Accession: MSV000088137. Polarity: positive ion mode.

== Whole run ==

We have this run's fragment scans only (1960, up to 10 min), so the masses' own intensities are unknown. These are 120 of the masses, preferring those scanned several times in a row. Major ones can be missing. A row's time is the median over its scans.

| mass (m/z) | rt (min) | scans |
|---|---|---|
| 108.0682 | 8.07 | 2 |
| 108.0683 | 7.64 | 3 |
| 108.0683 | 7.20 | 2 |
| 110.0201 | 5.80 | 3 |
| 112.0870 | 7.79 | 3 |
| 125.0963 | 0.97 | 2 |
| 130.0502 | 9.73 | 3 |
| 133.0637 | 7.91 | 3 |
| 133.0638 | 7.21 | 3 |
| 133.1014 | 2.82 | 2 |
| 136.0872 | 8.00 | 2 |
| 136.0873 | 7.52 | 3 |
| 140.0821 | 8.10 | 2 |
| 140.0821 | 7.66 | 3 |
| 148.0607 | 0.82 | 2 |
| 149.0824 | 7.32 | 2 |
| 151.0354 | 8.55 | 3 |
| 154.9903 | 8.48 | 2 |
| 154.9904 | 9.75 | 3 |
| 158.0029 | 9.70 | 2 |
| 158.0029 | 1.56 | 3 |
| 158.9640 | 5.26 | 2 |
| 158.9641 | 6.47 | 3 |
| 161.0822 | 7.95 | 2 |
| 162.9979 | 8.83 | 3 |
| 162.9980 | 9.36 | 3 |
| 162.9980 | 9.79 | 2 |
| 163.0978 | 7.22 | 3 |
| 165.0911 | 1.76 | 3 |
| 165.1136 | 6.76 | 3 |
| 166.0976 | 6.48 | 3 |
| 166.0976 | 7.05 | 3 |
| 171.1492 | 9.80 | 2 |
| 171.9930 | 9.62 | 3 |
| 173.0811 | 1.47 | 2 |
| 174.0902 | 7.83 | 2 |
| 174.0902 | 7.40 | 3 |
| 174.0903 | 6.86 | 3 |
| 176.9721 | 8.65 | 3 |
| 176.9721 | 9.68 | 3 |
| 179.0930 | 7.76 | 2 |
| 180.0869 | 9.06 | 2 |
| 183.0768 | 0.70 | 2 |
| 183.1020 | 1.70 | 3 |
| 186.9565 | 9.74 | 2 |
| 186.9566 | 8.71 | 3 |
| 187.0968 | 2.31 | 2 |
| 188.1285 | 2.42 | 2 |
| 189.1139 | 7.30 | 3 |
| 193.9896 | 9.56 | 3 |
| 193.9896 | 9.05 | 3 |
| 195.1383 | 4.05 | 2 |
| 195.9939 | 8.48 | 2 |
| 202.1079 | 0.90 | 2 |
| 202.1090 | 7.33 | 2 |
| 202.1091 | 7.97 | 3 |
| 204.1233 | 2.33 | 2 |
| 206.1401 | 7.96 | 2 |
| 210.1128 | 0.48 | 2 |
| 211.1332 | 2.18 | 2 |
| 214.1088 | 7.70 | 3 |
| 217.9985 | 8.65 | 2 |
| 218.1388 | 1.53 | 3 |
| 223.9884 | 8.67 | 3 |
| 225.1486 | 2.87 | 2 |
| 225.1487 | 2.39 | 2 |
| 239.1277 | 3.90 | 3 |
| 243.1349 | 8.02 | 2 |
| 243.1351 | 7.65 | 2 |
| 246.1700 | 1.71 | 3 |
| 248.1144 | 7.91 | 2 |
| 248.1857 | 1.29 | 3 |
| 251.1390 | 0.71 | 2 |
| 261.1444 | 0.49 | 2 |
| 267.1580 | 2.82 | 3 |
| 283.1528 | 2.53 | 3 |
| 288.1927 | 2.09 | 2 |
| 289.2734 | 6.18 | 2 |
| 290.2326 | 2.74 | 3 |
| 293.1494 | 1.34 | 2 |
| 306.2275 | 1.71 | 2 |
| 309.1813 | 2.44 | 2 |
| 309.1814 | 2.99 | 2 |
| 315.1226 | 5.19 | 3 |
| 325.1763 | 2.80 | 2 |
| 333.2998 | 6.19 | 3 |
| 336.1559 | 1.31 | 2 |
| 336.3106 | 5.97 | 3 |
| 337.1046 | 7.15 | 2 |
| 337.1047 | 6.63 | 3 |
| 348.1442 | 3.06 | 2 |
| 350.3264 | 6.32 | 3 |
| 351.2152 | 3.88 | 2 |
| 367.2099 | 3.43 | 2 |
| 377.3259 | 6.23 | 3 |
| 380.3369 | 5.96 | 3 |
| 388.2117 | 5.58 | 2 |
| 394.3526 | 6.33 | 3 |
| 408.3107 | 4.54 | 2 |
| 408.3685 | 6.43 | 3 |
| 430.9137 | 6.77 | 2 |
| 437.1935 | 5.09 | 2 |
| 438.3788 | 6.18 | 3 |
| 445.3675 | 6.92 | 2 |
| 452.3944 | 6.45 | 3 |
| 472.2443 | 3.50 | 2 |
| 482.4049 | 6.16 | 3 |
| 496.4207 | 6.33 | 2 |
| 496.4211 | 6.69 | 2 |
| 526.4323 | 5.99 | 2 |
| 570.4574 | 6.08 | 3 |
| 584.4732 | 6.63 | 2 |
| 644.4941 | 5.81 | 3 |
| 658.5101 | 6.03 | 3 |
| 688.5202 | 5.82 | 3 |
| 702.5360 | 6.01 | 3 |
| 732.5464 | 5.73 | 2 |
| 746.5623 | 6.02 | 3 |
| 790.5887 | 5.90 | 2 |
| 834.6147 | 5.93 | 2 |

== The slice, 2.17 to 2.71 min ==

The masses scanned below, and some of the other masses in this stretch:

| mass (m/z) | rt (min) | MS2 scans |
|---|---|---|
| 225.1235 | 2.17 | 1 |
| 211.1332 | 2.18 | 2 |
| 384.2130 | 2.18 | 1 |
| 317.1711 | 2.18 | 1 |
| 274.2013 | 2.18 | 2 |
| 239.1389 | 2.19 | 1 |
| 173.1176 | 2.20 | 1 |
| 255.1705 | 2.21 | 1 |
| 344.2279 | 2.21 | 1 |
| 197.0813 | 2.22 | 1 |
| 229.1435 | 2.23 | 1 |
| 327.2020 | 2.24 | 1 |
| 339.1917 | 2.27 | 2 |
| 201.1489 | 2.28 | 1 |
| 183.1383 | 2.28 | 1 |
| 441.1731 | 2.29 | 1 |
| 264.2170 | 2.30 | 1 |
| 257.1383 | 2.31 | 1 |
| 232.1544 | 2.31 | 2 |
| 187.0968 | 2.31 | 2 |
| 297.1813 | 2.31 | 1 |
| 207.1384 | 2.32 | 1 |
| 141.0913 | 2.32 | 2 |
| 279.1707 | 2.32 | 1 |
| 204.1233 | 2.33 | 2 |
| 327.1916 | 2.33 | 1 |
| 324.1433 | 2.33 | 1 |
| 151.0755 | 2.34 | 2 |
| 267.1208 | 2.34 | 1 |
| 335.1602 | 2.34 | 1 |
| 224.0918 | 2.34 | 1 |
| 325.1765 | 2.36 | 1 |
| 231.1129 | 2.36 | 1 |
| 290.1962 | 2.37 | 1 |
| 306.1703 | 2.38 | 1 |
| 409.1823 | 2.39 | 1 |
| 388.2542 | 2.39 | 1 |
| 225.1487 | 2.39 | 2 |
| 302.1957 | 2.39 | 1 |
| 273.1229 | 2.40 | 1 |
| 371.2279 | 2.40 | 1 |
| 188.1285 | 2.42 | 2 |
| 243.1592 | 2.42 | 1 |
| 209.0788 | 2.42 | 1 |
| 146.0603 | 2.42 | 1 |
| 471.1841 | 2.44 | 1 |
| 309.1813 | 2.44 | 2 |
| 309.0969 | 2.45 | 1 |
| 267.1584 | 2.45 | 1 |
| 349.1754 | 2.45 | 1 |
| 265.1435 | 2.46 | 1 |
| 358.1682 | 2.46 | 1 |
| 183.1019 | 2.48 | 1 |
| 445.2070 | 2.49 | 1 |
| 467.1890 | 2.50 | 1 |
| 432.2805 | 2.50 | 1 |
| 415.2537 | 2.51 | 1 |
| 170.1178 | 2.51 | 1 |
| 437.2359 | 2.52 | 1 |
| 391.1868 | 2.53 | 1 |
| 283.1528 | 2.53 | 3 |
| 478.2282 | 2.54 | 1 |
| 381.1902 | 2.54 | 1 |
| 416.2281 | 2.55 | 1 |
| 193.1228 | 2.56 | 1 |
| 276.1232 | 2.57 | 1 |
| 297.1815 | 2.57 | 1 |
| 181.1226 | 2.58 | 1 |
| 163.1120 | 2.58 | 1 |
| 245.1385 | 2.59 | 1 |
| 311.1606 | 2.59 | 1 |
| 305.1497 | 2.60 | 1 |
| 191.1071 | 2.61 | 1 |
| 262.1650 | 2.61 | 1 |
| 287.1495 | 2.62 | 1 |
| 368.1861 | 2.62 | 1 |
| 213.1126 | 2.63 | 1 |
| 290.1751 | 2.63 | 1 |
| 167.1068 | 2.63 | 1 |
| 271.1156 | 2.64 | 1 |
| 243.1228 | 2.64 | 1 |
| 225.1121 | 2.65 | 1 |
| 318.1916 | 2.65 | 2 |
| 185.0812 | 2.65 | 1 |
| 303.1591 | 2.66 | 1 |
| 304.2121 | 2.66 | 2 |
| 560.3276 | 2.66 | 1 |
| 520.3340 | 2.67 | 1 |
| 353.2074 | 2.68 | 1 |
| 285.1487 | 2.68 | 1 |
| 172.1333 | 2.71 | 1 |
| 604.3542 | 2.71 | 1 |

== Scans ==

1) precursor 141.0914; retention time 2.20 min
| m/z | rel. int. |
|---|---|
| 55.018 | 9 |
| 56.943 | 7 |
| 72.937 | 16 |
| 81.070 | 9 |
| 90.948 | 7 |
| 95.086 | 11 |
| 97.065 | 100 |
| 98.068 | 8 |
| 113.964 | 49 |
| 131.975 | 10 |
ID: The ion is C8H13O2+.
Candidates for C8H12O2 [M+H]+, with the chance of each:
  ethenyl hex-2-enoate, C=COC(=O)C=CCCC, p=23%
  6-ethenoxyhex-1-en-3-one, C=COCCCC(=O)C=C, p=7%
  CCCC=CC(=O)CC=O (in silico), p=5%
  5-oxooct-6-enal, CC=CC(=O)CCCC=O, p=4%
  ethenyl 4-methylpent-2-enoate, C=COC(=O)C=CC(C)C, p=4%
  other, p=57%
Assigned peaks:
  55.018 = C3H3O+ (loss of C5H10O)
  81.070 = C6H9+ (loss of C2H4O2)
  95.086 = C7H11+ (loss of CH2O2)
  97.065 = C6H9O+ (loss of C2H4O)

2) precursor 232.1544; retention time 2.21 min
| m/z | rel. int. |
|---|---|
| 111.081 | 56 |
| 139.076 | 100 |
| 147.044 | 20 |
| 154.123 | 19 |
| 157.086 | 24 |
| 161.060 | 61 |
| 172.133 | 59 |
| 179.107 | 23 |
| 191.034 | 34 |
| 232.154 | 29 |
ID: The ion is C11H22NO4+.
Assigned peaks:
  111.081 = C7H11O+
  139.076 = C8H11O2+
  154.123 = C9H16NO+ (loss of C2H6O3)
  157.086 = C8H13O3+ (loss of C3H9NO)
  172.133 = C9H18NO2+ (loss of C2H4O2)
  179.107 = C11H15O2+ (loss of 2 H2O + NH3)
  232.154 = C11H22NO4+ precursor

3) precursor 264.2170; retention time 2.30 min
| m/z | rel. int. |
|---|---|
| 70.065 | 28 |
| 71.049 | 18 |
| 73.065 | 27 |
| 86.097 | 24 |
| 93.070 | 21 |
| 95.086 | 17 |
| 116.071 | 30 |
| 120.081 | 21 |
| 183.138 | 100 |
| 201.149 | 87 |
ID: Best ion formula, uncertain: C13H30NO4+.
Assigned peaks:
  71.049 = C4H7O+
  73.065 = C4H9O+
  93.070 = C7H9+
  95.086 = C7H11+
  183.138 = C11H19O2+
  201.149 = C11H21O3+

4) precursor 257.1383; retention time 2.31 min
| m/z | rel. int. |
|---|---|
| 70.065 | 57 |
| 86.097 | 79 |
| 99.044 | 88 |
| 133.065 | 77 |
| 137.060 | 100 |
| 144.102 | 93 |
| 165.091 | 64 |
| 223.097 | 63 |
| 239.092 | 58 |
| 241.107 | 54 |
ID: Small ions: 165.091 C10H13O2+, 137.060 C8H9O2+, 99.044 C5H7O2+, 86.097 C5H12N+, 70.065 C4H8N+. Commonly read as 86.097 (leucine or isoleucine immonium), 70.065 (proline immonium), though other structures fit. No formula scored well. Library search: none.

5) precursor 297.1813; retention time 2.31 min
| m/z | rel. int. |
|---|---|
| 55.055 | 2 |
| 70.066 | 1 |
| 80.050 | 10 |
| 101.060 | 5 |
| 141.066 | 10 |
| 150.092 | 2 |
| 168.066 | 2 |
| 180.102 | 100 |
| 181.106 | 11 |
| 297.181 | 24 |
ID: Best ion formula, uncertain: C15H25N2O4+. This ion alone may not settle the call.
Assigned peaks:
  80.050 = C5H6N+
  101.060 = C5H9O2+
  141.066 = C6H9N2O2+
  180.102 = C10H14NO2+
  297.181 = C15H25N2O4+ precursor

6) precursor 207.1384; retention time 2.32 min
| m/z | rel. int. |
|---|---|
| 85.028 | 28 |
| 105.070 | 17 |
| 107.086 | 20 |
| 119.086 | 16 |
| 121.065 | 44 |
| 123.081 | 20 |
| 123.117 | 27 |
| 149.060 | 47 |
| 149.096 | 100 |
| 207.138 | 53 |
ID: Likely formula C13H18O2 ([M+H]+, ion C13H19O2+).
Candidates for C13H18O2 [M+H]+, with the chance of each:
  3,5,5-trimethyl-4-[(E)-3-oxobut-1-enyl]cyclohex-3-en-1-one, CC(=O)C=CC1=C(C)CC(=O)CC1(C)C, p=7%
  4-Oxo-b-ionone, CC(=O)C=CC1=C(C)C(=O)CCC1(C)C, p=3%
  other, p=90%
Assigned peaks:
  85.028 = C4H5O2+
  105.070 = C8H9+
  107.086 = C8H11+
  119.086 = C9H11+ (loss of C4H8O2)
  121.065 = C8H9O+ (loss of C5H10O)
  123.081 = C8H11O+ (loss of C5H8O)
  123.117 = C9H15+ (loss of C4H4O2)
  149.060 = C9H9O2+ (loss of C4H10)
  149.096 = C10H13O+ (loss of C3H6O)
  207.138 = C13H19O2+ precursor

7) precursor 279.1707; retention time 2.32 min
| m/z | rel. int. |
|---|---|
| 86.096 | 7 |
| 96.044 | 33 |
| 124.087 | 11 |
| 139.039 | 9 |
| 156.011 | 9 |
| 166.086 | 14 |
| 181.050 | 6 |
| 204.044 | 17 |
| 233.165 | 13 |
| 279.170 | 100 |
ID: Likely formula C15H22N2O3 ([M+H]+, ion C15H23N2O3+).
Assigned peaks:
  86.096 = C5H12N+
  96.044 = C5H6NO+
  139.039 = C7H7O3+
  166.086 = C9H12NO2+
  233.165 = C14H21N2O+ (loss of CH2O2)
  279.170 = C15H23N2O3+ precursor

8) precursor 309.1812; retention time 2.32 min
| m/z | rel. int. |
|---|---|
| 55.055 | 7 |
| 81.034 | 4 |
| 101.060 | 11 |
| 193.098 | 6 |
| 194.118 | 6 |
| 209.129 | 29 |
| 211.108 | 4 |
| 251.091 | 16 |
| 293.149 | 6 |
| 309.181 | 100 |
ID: Likely formula C16H24N2O4 ([M+H]+, ion C16H25N2O4+). This scan alone may not settle the call.
Assigned peaks:
  55.055 = C4H7+
  81.034 = C5H5O+
  101.060 = C5H9O2+
  193.098 = C10H13N2O2+
  194.118 = C11H16NO2+
  209.129 = C11H17N2O2+
  211.108 = C10H15N2O3+ (loss of C6H10O)
  293.149 = C15H21N2O4+ (loss of CH4)
  309.181 = C16H25N2O4+ precursor

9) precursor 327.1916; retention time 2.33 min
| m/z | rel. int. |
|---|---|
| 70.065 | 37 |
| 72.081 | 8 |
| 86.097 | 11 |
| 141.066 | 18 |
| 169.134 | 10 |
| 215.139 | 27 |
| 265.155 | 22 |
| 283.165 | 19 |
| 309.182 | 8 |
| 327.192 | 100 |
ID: Likely formula C16H26N2O5 ([M+H]+, ion C16H27N2O5+).
Assigned peaks:
  70.065 = C4H8N+
  72.081 = C4H10N+
  86.097 = C5H12N+
  141.066 = C6H9N2O2+
  169.134 = C9H17N2O+
  215.139 = C10H19N2O3+
  265.155 = C14H21N2O3+ (loss of C2H6O2)
  283.165 = C14H23N2O4+ (loss of C2H4O)
  309.182 = C16H25N2O4+ (loss of H2O)
  327.192 = C16H27N2O5+ precursor

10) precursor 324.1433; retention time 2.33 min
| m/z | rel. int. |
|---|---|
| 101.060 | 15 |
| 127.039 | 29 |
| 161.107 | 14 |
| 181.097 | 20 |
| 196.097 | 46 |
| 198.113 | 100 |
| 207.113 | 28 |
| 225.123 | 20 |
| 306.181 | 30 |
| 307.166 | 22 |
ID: Likely formula C16H21NO6 ([M+H]+, ion C16H22NO6+).
Assigned peaks:
  101.060 = C5H9O2+
  127.039 = C6H7O3+
  196.097 = C10H14NO3+
  198.113 = C10H16NO3+

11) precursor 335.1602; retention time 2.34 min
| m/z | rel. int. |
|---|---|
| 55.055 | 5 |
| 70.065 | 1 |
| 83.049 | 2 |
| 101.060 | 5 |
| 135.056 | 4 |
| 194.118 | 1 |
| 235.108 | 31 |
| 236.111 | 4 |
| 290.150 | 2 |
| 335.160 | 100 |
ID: Best ion formula, uncertain: C17H23N2O5+. This scan alone may not settle the call.
Assigned peaks:
  55.055 = C4H7+
  70.065 = C4H8N+
  83.049 = C5H7O+
  101.060 = C5H9O2+
  135.056 = C7H7N2O+
  194.118 = C11H16NO2+
  235.108 = C12H15N2O3+
  335.160 = C17H23N2O5+ precursor

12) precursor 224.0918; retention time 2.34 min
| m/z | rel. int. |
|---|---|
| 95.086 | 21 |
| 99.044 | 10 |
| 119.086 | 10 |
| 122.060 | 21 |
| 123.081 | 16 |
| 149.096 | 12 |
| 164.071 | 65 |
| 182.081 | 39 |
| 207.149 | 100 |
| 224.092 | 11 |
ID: Likely formula C11H13NO4 ([M+H]+, ion C11H14NO4+).
Assigned peaks:
  95.086 = C7H11+
  99.044 = C5H7O2+
  119.086 = C9H11+
  122.060 = C7H8NO+
  123.081 = C8H11O+
  149.096 = C10H13O+ (loss of CHNO3)
  164.071 = C9H10NO2+ (loss of C2H4O2)
  182.081 = C9H12NO3+ (loss of C2H2O)
  224.092 = C11H14NO4+ precursor

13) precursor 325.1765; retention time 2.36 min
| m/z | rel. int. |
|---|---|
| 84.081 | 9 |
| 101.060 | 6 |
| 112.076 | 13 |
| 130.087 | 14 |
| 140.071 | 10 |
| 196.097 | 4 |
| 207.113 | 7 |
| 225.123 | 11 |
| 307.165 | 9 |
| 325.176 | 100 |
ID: Best ion formula, uncertain: C16H25N2O5+.
Assigned peaks:
  84.081 = C5H10N+
  101.060 = C5H9O2+
  112.076 = C6H10NO+
  130.087 = C6H12NO2+
  140.071 = C7H10NO2+
  196.097 = C10H14NO3+
  207.113 = C11H15N2O2+
  225.123 = C11H17N2O3+
  307.165 = C16H23N2O4+ (loss of H2O)
  325.176 = C16H25N2O5+ precursor

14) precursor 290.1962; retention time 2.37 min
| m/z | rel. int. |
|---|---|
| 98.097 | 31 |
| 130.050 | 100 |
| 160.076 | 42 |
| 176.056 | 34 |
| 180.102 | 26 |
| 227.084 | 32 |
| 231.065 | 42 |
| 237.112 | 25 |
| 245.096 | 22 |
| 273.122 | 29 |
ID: Best ion formula, uncertain: C14H28NO5+.
Assigned peaks:
  176.056 = C6H10NO5+

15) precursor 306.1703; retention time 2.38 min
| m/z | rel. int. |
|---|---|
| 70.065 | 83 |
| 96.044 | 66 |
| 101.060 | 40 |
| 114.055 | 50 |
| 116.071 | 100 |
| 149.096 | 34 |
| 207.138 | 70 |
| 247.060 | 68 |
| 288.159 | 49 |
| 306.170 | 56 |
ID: The ion is C17H24NO4+.
Assigned peaks:
  70.065 = C4H8N+
  96.044 = C5H6NO+
  101.060 = C5H9O2+
  114.055 = C5H8NO2+
  116.071 = C5H10NO2+
  149.096 = C10H13O+
  207.138 = C13H19O2+ (loss of C4H5NO2)
  288.159 = C17H22NO3+ (loss of H2O)
  306.170 = C17H24NO4+ precursor

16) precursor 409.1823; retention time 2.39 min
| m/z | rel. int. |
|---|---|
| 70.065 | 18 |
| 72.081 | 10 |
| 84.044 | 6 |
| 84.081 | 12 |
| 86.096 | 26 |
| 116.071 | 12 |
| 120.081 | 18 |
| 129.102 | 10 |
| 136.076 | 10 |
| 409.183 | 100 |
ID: Small ions: 136.076 C8H10NO+, 129.102 C6H13N2O+, 120.081 C8H10N+, 116.071 C5H10NO2+, 86.096 C5H12N+, 84.081 C5H10N+, 84.044 C4H6NO+, 72.081 C4H10N+, 70.065 C4H8N+. Commonly read as 136.076 (tyrosine immonium), 120.081 (phenylalanine immonium), 84.081 (lysine or pipecolate immonium), though other structures fit. Candidate ion formulas, none certain: C16H29N2O10+, score 0.29. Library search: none.

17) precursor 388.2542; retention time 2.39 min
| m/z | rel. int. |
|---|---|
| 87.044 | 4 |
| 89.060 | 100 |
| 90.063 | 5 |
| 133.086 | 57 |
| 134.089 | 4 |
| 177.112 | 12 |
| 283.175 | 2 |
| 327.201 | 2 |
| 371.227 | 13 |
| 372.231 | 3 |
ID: Likely Octaethylene glycol, OCCOCCOCCOCCOCCOCCOCCOCCO (C16H34O9, [M+NH4]+). Class: Organooxygen compounds.
Candidates for C16H34O9 [M+NH4]+, with the chance of each:
  Octaethylene glycol, OCCOCCOCCOCCOCCOCCOCCOCCO, p=90%
  other, p=10%
Assigned peaks:
  89.060 = C4H9O2+
  133.086 = C6H13O3+
  177.112 = C8H17O4+
  371.227 = C16H35O9+ (loss of NH3)

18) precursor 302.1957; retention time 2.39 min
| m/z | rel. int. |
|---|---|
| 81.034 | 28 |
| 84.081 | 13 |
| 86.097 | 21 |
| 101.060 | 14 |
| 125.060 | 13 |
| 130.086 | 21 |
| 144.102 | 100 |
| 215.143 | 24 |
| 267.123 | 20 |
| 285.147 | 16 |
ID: Best ion formula, uncertain: C15H28NO5+.
Assigned peaks:
  81.034 = C5H5O+
  84.081 = C5H10N+
  86.097 = C5H12N+
  101.060 = C5H9O2+
  125.060 = C7H9O2+
  130.086 = C6H12NO2+
  144.102 = C7H14NO2+

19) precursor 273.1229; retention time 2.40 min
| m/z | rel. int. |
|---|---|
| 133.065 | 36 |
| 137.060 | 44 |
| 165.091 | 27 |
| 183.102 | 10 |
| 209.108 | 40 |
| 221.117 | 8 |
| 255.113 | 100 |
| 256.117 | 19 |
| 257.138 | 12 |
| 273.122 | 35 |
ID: Likely formula C15H16N2O3 ([M+H]+, ion C15H17N2O3+). This scan alone may not settle the call.
Assigned peaks:
  133.065 = C9H9O+
  137.060 = C8H9O2+
  165.091 = C10H13O2+
  209.108 = C14H13N2+ (loss of CH2O2 + H2O)
  255.113 = C15H15N2O2+ (loss of H2O)
  273.122 = C15H17N2O3+ precursor

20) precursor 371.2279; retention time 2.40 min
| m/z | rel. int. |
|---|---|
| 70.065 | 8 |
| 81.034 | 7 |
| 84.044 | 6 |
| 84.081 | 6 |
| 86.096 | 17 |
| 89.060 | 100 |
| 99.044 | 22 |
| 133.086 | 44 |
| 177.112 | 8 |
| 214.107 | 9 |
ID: Comes out with scan 17, and the two masses fit one molecule, C16H34O9, as [M+NH4]+ there and [M+H]+ here. From this scan alone: Small ions: 133.086 C6H13O3+, 99.044 C5H7O2+, 89.060 C4H9O2+, 86.096 C5H12N+, 84.081 C5H10N+, 84.044 C4H6NO+, 81.034 C5H5O+, 70.065 C4H8N+. Commonly read as 133.086 (polyethylene glycol unit), 89.060 (polyethylene glycol unit), 86.096 (leucine or isoleucine immonium), though other structures fit. No formula scored well. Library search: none.

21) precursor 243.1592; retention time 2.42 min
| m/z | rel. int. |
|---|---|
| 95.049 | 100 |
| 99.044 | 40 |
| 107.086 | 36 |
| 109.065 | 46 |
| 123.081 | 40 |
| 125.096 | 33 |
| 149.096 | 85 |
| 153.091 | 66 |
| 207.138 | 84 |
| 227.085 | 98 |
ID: Neutral losses: 2 H2O to 207.138. Small ions: 125.096 C8H13O+, 123.081 C8H11O+, 109.065 C7H9O+, 107.086 C8H11+, 99.044 C5H7O2+, 95.049 C6H7O+. No formula scored well. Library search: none.

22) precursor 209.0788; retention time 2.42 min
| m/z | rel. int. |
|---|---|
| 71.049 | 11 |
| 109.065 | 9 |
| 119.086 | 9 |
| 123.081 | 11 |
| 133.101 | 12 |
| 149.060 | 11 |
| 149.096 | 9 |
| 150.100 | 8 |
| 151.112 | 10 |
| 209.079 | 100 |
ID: Small ions: 123.081 C8H11O+, 109.065 C7H9O+, 71.049 C4H7O+. No formula scored well. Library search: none.

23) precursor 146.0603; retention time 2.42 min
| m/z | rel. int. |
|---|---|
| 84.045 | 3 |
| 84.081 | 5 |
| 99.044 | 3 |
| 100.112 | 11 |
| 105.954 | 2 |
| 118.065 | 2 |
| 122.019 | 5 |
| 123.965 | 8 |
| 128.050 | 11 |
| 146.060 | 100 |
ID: Best ion formula, uncertain: C9H8NO+.

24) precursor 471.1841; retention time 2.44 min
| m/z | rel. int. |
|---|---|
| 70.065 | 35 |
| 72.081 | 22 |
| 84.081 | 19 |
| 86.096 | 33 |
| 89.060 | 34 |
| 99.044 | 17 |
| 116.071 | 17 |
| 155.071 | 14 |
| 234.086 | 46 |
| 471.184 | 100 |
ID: Small ions: 155.071 C8H11O3+, 116.071 C5H10NO2+, 99.044 C5H7O2+, 89.060 C4H9O2+, 86.096 C5H12N+, 84.081 C5H10N+, 72.081 C4H10N+, 70.065 C4H8N+. Commonly read as 89.060 (polyethylene glycol unit), 86.096 (leucine or isoleucine immonium), 84.081 (lysine or pipecolate immonium), though other structures fit. No formula scored well. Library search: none.

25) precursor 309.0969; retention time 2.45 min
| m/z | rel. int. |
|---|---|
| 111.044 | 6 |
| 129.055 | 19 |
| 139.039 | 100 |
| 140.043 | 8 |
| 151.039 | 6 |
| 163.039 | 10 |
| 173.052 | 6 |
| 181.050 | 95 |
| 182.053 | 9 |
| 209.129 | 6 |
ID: Best ion formula, uncertain: C15H17O7+.
Assigned peaks:
  111.044 = C6H7O2+
  129.055 = C6H9O3+
  139.039 = C7H7O3+
  151.039 = C8H7O3+
  163.039 = C9H7O3+
  181.050 = C9H9O4+

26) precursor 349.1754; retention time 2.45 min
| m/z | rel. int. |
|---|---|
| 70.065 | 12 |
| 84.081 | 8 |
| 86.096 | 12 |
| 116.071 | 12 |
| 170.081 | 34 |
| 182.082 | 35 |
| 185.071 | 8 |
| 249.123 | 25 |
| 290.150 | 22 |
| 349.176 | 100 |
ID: Best ion formula, uncertain: C18H25N2O5+. This scan alone may not settle the call.
Assigned peaks:
  70.065 = C4H8N+
  84.081 = C5H10N+
  86.096 = C5H12N+
  116.071 = C5H10NO2+
  170.081 = C8H12NO3+
  182.082 = C9H12NO3+
  185.071 = C11H9N2O+
  249.123 = C13H17N2O3+
  349.176 = C18H25N2O5+ precursor

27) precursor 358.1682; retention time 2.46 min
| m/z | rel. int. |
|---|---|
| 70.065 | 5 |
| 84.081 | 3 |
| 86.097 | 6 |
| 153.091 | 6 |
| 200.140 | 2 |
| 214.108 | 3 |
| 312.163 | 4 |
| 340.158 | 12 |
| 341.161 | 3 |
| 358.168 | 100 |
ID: Neutral losses: H2O to 340.158, CH2O2 to 312.163. Candidate ion formulas, none certain: C17H28NO5S+, score 0.88. Assuming C17H28NO5S+: fragments: 340.158 C17H26NO4S+, 312.163 C16H26NO3S+, 214.108 C10H16NO4+, 153.091 C9H13O2+, 86.097 C5H12N+, 84.081 C5H10N+, 70.065 C4H8N+. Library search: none.

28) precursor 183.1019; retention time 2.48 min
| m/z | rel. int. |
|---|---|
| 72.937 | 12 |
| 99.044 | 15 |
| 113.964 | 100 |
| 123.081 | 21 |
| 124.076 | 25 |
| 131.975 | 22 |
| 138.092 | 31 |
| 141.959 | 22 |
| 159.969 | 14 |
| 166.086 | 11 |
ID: Likely formula C10H14O3 ([M+H]+, ion C10H15O3+). Some main peaks are unassigned, so the spectrum may be mixed.

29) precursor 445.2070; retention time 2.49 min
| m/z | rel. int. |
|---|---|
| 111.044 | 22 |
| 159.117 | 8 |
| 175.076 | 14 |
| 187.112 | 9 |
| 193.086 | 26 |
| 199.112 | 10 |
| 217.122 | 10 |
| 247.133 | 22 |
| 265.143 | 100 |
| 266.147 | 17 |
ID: [M+H]+ of C21H32O10; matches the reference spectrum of CC(C=CC1(O)C2(C)COC1(C)CC(OC1OC(CO)C(O)C(O)C1O)C2)=CC(=O)O. Regioisomers cannot be ruled out by MS2.
Assigned peaks:
  111.044 = C6H7O2+
  159.117 = C12H15+
  175.076 = C11H11O2+
  187.112 = C13H15O+
  193.086 = C11H13O3+
  199.112 = C14H15O+
  217.122 = C14H17O2+
  247.133 = C15H19O3+
  265.143 = C15H21O4+

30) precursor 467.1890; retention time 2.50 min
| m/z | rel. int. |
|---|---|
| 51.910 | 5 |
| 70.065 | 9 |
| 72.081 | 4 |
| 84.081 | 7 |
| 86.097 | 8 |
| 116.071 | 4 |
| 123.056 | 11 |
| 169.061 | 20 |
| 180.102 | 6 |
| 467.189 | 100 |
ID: Elutes with scan 29, and the two masses fit one molecule, C21H32O10, as [M+H]+ there and [M+Na]+ here. Without that clue: Candidate ion formulas, none certain: C19H27N6O8+, score 0.56. Top candidate: [M+H]+ of C19H26N6O8. Assuming C19H27N6O8+: assigned product ions: 180.102 C10H14NO2+, 169.061 C7H9N2O3+, 123.056 C6H7N2O+, 116.071 C5H10NO2+, 86.097 C5H12N+, 84.081 C5H10N+, 72.081 C4H10N+, 70.065 C4H8N+. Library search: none.

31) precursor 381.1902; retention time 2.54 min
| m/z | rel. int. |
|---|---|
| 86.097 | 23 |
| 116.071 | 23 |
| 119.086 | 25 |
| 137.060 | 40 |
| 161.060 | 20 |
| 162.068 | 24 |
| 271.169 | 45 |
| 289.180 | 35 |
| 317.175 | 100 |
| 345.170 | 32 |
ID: Neutral losses: 2 H2O to 345.170, CH2O2 + H2O to 317.175. Small ions: 137.060 C8H9O2+, 119.086 C9H11+, 116.071 C5H10NO2+, 86.097 C5H12N+. Commonly read as 86.097 (leucine or isoleucine immonium), though other structures fit. No formula scored well. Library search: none.

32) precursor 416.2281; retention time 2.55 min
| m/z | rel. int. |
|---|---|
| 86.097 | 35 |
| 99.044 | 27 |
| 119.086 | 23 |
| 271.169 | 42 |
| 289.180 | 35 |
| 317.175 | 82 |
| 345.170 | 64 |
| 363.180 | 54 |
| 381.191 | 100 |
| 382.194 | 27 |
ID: The ion is C20H34NO8+.
Assigned peaks:
  99.044 = C5H7O2+
  119.086 = C9H11+
  271.169 = C18H23O2+
  289.180 = C18H25O3+
  317.175 = C19H25O4+
  345.170 = C20H25O5+
  363.180 = C20H27O6+ (loss of 2 H2O + NH3)
  381.191 = C20H29O7+ (loss of H2O + NH3)

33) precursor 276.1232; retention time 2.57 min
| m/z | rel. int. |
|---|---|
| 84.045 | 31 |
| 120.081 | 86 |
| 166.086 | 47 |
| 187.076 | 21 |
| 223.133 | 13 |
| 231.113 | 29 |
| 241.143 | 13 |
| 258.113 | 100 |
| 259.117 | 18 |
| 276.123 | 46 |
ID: Likely formula C15H17NO4 ([M+H]+, ion C15H18NO4+).
Assigned peaks:
  84.045 = C4H6NO+
  120.081 = C8H10N+
  166.086 = C9H12NO2+
  187.076 = C12H11O2+ (loss of C3H7NO2)
  258.113 = C15H16NO3+ (loss of H2O)
  276.123 = C15H18NO4+ precursor

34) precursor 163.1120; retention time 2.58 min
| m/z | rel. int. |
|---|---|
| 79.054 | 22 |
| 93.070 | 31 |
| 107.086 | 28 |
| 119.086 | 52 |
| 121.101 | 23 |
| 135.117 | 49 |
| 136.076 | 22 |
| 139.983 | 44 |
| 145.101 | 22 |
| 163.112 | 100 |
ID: The ion is C11H15O+.
Assigned peaks:
  79.054 = C6H7+ (loss of C5H8O)
  93.070 = C7H9+ (loss of C4H6O)
  107.086 = C8H11+ (loss of C3H4O)
  119.086 = C9H11+ (loss of C2H4O)
  121.101 = C9H13+ (loss of C2H2O)
  135.117 = C10H15+ (loss of CO)
  145.101 = C11H13+ (loss of H2O)
  163.112 = C11H15O+ precursor

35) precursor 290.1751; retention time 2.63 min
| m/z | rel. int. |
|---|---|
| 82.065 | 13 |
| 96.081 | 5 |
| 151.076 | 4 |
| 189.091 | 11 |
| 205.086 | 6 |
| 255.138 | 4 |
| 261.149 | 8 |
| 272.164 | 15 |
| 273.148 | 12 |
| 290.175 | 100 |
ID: C17H23NO3, [M+H]+: COc1cc2c(cc1OC)C(=O)C(CC1CCNCC1)C2 or an isomer (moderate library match).
Assigned peaks:
  82.065 = C5H8N+
  96.081 = C6H10N+
  151.076 = C9H11O2+
  189.091 = C12H13O2+
  205.086 = C12H13O3+ (loss of C5H11N)
  255.138 = C17H19O2+ (loss of H2O + NH3)
  261.149 = C16H21O3+ (loss of CH3N)
  272.164 = C17H22NO2+ (loss of H2O)
  273.148 = C17H21O3+ (loss of NH3)
  290.175 = C17H24NO3+ precursor

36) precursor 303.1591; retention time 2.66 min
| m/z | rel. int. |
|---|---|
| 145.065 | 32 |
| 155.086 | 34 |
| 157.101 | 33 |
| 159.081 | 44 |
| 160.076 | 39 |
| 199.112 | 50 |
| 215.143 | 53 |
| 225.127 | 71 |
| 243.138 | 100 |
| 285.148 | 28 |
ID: The ion is best explained as C18H23O4+.
Assigned peaks:
  145.065 = C10H9O+
  155.086 = C12H11+
  157.101 = C12H13+
  159.081 = C11H11O+
  199.112 = C14H15O+
  215.143 = C15H19O+ (loss of C3H4O3)
  225.127 = C16H17O+ (loss of C2H6O3)
  243.138 = C16H19O2+ (loss of C2H4O2)
  285.148 = C18H21O3+ (loss of H2O)

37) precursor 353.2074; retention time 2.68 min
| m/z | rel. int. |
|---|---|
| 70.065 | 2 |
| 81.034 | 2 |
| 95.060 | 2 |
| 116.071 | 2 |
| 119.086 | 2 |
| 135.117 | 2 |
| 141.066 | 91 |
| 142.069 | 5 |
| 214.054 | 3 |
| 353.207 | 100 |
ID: Small ions: 141.066 C6H9N2O2+. Candidate ion formulas, none certain: C18H29N2O5+, score 0.56. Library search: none.

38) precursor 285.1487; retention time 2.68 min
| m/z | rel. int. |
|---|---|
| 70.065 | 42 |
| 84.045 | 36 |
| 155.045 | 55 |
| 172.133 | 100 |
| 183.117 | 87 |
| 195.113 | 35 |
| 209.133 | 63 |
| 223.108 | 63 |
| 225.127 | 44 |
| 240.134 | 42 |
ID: Neutral losses: C2H4O2 to 225.127. Small ions: 84.045 C4H6NO+, 70.065 C4H8N+. Commonly read as 84.045 (glutamate or glutamine fragment), 70.065 (proline immonium), though other structures fit. No formula scored well. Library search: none.

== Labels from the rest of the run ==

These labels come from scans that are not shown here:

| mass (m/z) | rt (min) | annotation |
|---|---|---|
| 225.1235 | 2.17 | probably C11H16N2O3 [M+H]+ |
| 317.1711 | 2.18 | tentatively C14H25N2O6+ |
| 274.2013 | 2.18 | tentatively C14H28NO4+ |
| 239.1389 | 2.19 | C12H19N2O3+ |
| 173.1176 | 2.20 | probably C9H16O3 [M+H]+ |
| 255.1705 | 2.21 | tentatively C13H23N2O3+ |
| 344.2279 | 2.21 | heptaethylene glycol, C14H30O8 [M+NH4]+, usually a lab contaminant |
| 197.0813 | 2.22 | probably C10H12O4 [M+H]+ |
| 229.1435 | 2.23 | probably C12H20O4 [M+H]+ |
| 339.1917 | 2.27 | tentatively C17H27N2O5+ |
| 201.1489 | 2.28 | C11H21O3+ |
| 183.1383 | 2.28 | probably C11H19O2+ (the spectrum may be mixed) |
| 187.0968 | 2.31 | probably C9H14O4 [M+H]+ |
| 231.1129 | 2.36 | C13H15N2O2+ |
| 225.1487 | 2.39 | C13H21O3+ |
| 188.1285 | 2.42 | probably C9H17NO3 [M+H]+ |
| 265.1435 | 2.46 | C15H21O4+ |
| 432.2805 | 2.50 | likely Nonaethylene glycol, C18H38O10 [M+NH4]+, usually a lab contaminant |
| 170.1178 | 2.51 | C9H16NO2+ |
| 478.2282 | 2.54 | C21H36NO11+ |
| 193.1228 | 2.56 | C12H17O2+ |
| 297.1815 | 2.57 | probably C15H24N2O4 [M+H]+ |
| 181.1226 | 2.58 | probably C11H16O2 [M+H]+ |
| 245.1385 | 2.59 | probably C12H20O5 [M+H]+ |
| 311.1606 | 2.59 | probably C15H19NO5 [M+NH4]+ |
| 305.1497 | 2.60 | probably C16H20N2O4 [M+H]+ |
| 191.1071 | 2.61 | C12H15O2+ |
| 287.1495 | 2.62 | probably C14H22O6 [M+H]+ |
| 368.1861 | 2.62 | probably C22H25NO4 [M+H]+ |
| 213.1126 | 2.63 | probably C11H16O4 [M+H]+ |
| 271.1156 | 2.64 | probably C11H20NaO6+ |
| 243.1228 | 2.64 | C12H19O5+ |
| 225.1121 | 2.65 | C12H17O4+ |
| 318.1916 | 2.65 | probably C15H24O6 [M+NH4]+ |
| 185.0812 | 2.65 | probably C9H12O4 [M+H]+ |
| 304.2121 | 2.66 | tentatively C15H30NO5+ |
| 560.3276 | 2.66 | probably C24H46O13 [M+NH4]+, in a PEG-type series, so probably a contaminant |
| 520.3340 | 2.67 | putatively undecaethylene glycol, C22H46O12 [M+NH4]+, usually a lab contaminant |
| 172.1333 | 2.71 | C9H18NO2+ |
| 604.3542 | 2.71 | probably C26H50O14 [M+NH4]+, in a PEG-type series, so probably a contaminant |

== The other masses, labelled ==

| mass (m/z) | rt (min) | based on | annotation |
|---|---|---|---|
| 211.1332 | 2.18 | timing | probably [M+H-H2O]+ of the molecule that gives 229.1435 (C12H20O4) |
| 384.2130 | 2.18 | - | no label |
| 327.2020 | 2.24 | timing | probably [M+H]+ of the molecule that gives 344.2279 (heptaethylene glycol), usually a lab contaminant |
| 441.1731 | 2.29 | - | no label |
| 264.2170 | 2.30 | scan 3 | tentatively C13H30NO4+ |
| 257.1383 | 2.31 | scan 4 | no label |
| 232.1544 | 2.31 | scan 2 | C11H22NO4+ |
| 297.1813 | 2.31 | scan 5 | tentatively C15H25N2O4+ |
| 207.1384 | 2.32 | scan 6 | probably C13H18O2 [M+H]+ |
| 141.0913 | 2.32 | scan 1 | C8H13O2+ |
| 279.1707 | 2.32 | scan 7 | probably C15H22N2O3 [M+H]+ |
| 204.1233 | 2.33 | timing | probably [M+NH4]+ of the molecule that gives 187.0968 (C9H14O4) |
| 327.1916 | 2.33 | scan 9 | probably C16H26N2O5 [M+H]+ |
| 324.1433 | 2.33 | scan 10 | probably C16H21NO6 [M+H]+ |
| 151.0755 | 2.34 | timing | probably [M+H-2H2O]+ of the molecule that gives 187.0968 (C9H14O4) |
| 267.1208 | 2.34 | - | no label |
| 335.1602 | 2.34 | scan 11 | tentatively C17H23N2O5+ |
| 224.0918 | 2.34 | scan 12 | probably C11H13NO4 [M+H]+ |
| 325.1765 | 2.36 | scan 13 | tentatively C16H25N2O5+ |
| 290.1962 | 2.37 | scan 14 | tentatively C14H28NO5+ |
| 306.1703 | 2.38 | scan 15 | C17H24NO4+ |
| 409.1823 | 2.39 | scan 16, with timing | probably [M+K]+ of the molecule that gives 388.2542 (likely Octaethylene glycol), usually a lab contaminant |
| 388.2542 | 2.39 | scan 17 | likely Octaethylene glycol, C16H34O9 [M+NH4]+, usually a lab contaminant |
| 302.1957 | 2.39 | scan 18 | tentatively C15H28NO5+ |
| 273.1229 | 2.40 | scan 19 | probably C15H16N2O3 [M+H]+ |
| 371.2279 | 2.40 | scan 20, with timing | probably [M+H]+ of the molecule that gives 388.2542 (likely Octaethylene glycol), usually a lab contaminant |
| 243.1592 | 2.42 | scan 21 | no label |
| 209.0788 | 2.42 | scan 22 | no label |
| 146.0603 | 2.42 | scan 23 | tentatively C9H8NO+ |
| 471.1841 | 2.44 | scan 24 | no label |
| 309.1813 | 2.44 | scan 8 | probably C16H24N2O4 [M+H]+ |
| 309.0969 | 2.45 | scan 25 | tentatively C15H17O7+ |
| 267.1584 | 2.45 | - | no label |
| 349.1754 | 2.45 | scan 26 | tentatively C18H25N2O5+ |
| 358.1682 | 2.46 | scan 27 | no label |
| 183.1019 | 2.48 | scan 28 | probably C10H14O3 [M+H]+ (the spectrum may be mixed) |
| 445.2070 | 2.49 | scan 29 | putatively CC(C=CC1(O)C2(C)COC1(C)CC(OC1OC(CO)C(O)C(O)C1O)C2)=CC(=O)O or an isomer, C21H32O10 [M+H]+ |
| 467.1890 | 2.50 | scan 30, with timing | probably [M+Na]+ of the molecule that gives 445.2070 (C21H32O10) |
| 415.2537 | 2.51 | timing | probably [M+H]+ of the molecule that gives 432.2805 (likely Nonaethylene glycol), usually a lab contaminant |
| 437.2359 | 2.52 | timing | probably [M+Na]+ of the molecule that gives 432.2805 (likely Nonaethylene glycol), usually a lab contaminant |
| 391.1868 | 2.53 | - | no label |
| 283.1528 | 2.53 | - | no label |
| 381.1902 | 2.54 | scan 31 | no label |
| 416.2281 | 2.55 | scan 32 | C20H34NO8+ |
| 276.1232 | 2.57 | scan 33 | probably C15H17NO4 [M+H]+ |
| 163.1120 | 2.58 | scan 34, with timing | probably [M+H-H2O]+ of the molecule that gives 181.1226 (C11H16O2) |
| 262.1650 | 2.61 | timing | probably [M+NH4]+ of the molecule that gives 245.1385 (C12H20O5) |
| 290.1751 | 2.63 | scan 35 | tentatively COc1cc2c(cc1OC)C(=O)C(CC1CCNCC1)C2 or an isomer, C17H23NO3 [M+H]+ |
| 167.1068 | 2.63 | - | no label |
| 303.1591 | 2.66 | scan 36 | C18H23O4+ |
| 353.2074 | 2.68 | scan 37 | no label |
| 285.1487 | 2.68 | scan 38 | no label |

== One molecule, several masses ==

- At 2.21 min, 2 masses probably come from one molecule, heptaethylene glycol (C14H30O8), usually a lab contaminant: 344.2279 [M+NH4]+ and 327.2020 [M+H]+.
- At 2.23 min, 2 masses probably come from one molecule, C12H20O4: 229.1435 [M+H]+ and 211.1332 [M+H-H2O]+.
- At 2.31 min, 3 masses probably come from one molecule, C9H14O4: 187.0968 [M+H]+, 204.1233 [M+NH4]+ and 151.0755 [M+H-2H2O]+.
- At 2.39 min, 3 masses probably come from one molecule, likely Octaethylene glycol (C16H34O9), usually a lab contaminant: 388.2542 [M+NH4]+, 371.2279 [M+H]+ and 409.1823 [M+K]+.
- At 2.49 min, 2 masses probably come from one molecule, putatively CC(C=CC1(O)C2(C)COC1(C)CC(OC1OC(CO)C(O)C(O)C1O)C2)=CC(=O)O or an isomer (C21H32O10): 445.2070 [M+H]+ and 467.1890 [M+Na]+.
- At 2.50 min, 3 masses probably come from one molecule, likely Nonaethylene glycol (C18H38O10), usually a lab contaminant: 432.2805 [M+NH4]+, 415.2537 [M+H]+ and 437.2359 [M+Na]+.
- At 2.58 min, 2 masses probably come from one molecule, C11H16O2: 181.1226 [M+H]+ and 163.1120 [M+H-H2O]+.
- At 2.59 min, 2 masses probably come from one molecule, C12H20O5: 245.1385 [M+H]+ and 262.1650 [M+NH4]+.